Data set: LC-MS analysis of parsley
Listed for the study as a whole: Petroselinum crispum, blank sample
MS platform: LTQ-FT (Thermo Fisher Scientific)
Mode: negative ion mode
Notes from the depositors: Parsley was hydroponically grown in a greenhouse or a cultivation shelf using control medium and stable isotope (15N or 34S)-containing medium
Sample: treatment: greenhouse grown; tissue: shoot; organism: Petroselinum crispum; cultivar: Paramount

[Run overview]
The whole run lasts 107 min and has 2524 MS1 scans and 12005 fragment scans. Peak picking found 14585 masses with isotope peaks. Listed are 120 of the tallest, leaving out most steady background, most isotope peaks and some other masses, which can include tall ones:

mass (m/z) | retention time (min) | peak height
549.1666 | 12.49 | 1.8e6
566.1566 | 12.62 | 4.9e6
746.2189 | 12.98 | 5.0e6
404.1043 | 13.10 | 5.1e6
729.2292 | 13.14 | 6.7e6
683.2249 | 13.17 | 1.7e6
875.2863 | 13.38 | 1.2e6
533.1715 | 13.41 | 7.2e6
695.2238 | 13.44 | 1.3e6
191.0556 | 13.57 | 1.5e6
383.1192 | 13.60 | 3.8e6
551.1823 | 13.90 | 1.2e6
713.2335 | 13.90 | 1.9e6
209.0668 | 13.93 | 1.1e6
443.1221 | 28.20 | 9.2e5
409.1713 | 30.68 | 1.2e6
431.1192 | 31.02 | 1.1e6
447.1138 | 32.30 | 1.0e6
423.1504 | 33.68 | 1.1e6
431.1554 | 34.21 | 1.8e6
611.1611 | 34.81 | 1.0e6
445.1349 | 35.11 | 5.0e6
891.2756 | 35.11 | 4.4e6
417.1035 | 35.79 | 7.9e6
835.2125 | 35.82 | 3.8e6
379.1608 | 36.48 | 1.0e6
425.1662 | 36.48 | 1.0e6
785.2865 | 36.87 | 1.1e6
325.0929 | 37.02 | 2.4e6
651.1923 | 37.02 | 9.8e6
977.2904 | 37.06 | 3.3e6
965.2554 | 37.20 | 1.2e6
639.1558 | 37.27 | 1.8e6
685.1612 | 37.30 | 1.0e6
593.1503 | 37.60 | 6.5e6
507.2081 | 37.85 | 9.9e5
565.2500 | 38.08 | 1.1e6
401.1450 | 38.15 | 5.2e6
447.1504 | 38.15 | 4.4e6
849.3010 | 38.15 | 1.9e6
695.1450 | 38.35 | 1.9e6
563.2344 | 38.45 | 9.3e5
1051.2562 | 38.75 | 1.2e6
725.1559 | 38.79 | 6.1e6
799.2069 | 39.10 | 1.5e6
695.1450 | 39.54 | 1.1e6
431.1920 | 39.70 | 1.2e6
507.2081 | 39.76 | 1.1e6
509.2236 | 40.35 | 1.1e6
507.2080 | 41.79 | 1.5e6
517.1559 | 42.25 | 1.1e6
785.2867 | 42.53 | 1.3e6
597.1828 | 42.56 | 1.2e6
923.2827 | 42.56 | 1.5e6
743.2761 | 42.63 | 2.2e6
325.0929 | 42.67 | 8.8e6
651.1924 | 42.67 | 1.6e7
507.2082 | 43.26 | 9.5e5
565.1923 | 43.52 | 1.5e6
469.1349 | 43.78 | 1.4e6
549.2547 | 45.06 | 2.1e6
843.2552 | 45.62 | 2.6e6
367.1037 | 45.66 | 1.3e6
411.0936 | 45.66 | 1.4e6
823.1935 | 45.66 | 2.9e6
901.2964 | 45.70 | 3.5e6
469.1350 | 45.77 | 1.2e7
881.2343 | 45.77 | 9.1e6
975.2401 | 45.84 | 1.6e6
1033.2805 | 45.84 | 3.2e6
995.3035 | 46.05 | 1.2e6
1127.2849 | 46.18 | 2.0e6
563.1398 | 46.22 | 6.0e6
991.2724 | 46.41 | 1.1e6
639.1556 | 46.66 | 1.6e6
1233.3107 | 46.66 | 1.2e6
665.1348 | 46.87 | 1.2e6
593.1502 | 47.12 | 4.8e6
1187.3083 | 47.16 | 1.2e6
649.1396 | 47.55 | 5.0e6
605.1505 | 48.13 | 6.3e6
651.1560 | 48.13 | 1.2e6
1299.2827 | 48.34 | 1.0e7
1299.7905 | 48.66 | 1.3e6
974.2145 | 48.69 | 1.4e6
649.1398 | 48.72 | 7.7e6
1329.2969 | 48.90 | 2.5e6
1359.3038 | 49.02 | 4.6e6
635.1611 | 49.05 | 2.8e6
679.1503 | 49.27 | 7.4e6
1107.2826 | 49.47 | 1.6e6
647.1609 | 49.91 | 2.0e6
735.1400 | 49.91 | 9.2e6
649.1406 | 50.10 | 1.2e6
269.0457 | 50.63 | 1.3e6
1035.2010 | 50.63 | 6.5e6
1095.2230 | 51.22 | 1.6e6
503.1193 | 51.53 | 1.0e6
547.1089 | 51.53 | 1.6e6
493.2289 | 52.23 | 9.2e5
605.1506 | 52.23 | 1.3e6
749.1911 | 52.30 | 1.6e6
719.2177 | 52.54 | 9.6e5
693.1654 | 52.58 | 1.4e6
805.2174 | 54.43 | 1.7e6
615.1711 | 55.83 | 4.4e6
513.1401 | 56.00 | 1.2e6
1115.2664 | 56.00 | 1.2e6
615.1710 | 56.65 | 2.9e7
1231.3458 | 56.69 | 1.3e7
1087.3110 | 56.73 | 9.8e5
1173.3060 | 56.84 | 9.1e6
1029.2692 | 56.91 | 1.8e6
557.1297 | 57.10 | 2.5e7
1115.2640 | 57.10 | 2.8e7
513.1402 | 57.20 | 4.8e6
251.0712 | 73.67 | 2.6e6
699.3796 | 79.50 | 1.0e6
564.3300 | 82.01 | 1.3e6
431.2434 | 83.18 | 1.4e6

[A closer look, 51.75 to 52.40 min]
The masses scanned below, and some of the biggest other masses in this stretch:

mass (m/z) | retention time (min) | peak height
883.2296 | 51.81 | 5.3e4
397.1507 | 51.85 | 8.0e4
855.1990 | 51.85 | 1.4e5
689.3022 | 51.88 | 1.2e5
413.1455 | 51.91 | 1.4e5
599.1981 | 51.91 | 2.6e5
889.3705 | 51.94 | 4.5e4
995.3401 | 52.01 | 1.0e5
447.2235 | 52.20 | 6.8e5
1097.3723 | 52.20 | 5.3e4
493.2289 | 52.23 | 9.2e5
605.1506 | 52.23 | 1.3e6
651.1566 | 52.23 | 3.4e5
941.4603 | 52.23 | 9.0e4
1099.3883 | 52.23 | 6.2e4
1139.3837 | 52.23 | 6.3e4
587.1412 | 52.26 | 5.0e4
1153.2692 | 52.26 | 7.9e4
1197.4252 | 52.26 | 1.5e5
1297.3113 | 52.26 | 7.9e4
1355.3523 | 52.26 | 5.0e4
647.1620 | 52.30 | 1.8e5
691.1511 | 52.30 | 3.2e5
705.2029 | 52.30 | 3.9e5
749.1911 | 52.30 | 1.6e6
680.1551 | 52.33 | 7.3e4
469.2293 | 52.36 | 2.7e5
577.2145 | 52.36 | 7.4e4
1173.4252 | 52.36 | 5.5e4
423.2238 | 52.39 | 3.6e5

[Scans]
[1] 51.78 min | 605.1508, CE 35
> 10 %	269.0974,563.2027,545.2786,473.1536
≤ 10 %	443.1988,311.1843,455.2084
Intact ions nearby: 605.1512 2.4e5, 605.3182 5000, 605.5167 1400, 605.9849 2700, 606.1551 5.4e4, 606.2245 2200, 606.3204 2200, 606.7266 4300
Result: Ion formula probably C28H29O15-. This scan alone may not settle the call. Some main peaks are unassigned, so the spectrum may be mixed.

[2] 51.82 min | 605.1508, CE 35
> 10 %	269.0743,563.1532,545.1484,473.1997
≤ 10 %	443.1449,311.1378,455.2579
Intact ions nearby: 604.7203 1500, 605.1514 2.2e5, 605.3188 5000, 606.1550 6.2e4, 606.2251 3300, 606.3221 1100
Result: Ion formula probably C28H29O15-. This scan alone may not settle the call. Some main peaks are unassigned, so the spectrum may be mixed.

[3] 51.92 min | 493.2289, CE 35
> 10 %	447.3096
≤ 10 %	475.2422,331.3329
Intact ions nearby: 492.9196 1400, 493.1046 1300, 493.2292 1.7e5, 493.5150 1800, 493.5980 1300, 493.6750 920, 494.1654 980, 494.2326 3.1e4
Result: Ion formula probably C22H37O12-. This scan alone may not settle the call. Some main peaks are unassigned, so the spectrum may be mixed.

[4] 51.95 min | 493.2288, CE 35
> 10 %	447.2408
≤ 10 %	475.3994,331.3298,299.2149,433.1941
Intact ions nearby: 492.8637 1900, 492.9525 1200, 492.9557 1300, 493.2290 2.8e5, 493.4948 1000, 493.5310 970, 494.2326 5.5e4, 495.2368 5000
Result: Ion formula probably C22H37O12-. This scan alone may not settle the call. Some main peaks are unassigned, so the spectrum may be mixed.

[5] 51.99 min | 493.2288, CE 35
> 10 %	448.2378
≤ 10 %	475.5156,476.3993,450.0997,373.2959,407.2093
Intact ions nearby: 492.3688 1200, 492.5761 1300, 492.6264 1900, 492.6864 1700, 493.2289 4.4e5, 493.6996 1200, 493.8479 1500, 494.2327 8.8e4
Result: Ion formula probably C22H37O12-. This scan alone may not settle the call. Some main peaks are unassigned, so the spectrum may be mixed.

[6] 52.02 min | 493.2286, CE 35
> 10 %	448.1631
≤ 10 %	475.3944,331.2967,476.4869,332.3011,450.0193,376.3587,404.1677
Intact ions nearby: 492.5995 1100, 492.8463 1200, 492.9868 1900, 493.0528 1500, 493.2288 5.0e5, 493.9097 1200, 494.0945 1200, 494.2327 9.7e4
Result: Ion formula probably C22H37O12-. This scan alone may not settle the call. Some main peaks are unassigned, so the spectrum may be mixed.

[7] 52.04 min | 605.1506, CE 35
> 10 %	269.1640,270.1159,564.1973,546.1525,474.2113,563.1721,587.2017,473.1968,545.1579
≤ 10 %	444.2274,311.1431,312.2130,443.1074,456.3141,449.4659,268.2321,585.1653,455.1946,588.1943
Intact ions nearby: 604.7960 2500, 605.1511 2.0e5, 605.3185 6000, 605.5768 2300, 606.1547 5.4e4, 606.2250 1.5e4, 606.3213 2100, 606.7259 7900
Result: Ion formula probably C28H29O15-. This scan alone may not settle the call. Some main peaks are unassigned, so the spectrum may be mixed.

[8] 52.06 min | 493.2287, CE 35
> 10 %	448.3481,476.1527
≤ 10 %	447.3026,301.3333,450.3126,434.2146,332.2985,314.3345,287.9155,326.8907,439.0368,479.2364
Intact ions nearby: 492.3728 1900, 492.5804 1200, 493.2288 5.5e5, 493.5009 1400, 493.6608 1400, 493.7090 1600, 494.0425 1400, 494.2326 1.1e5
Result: Ion formula probably C22H37O12-. This scan alone may not settle the call. Some main peaks are unassigned, so the spectrum may be mixed.

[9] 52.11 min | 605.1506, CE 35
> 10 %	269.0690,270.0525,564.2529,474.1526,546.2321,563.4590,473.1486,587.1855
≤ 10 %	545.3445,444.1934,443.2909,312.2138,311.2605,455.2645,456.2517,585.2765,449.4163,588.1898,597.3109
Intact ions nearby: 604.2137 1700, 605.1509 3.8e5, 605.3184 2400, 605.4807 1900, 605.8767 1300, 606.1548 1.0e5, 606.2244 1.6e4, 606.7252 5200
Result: Ion formula probably C28H29O15-. This scan alone may not settle the call.

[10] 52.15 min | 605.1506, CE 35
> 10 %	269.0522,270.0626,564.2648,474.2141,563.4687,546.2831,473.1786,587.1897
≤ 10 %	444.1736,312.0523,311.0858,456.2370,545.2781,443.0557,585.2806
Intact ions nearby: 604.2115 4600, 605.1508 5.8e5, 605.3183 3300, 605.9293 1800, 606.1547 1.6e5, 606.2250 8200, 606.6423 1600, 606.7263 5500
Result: Ion formula probably C28H29O15-. This scan alone may not settle the call. Some main peaks are unassigned, so the spectrum may be mixed.

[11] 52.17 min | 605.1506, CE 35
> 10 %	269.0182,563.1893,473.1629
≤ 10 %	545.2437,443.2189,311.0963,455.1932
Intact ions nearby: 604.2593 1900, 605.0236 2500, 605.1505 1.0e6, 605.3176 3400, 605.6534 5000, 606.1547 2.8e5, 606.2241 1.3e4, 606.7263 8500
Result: Ion formula probably C28H29O15-. This ion alone may not settle the call. Some main peaks are unassigned, so the spectrum may be mixed.

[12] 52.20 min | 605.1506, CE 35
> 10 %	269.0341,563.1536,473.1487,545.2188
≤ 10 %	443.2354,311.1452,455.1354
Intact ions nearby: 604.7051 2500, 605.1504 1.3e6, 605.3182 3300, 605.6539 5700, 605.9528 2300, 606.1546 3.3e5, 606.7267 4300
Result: Ion formula probably C28H29O15-. This ion alone may not settle the call. Some main peaks are unassigned, so the spectrum may be mixed.

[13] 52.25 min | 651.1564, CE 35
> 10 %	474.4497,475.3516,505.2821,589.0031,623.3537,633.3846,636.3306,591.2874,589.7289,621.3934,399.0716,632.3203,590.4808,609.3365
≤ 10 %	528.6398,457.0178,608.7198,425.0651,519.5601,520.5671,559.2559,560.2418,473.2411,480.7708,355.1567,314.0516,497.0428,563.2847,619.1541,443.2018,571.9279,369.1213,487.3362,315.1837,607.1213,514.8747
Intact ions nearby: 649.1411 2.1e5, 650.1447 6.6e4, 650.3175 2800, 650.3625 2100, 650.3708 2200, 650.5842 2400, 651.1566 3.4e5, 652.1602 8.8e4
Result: Ion formula probably C29H31O17-. Some main peaks are unassigned, so the spectrum may be mixed.

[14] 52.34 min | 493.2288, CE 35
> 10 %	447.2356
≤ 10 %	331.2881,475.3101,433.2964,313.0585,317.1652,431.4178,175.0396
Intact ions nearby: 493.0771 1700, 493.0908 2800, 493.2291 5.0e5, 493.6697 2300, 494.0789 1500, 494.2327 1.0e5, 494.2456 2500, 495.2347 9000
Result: Ion formula probably C22H37O12-. This scan alone may not settle the call. Some main peaks are unassigned, so the spectrum may be mixed.

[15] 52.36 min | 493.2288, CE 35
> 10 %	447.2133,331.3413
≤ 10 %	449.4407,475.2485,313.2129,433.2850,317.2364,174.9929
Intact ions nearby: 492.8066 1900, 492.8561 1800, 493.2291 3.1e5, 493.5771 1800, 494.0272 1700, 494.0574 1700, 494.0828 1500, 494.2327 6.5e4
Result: Ion formula probably C22H37O12-. This scan alone may not settle the call. Some main peaks are unassigned, so the spectrum may be mixed.

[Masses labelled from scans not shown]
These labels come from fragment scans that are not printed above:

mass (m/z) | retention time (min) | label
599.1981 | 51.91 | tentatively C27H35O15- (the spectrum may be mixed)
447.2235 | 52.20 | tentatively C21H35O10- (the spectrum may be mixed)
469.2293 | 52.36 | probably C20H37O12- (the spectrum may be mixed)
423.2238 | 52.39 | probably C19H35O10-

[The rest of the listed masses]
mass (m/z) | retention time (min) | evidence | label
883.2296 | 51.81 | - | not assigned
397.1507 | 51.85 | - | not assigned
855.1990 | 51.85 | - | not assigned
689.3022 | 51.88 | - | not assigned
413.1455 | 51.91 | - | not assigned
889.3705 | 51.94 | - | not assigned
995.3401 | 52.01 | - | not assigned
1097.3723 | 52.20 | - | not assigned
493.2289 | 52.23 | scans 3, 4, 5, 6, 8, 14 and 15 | tentatively C22H37O12- (the spectrum may be mixed)
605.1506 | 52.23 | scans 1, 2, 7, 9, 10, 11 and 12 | tentatively C28H29O15- (the spectrum may be mixed)
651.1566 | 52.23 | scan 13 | tentatively C29H31O17- (the spectrum may be mixed)
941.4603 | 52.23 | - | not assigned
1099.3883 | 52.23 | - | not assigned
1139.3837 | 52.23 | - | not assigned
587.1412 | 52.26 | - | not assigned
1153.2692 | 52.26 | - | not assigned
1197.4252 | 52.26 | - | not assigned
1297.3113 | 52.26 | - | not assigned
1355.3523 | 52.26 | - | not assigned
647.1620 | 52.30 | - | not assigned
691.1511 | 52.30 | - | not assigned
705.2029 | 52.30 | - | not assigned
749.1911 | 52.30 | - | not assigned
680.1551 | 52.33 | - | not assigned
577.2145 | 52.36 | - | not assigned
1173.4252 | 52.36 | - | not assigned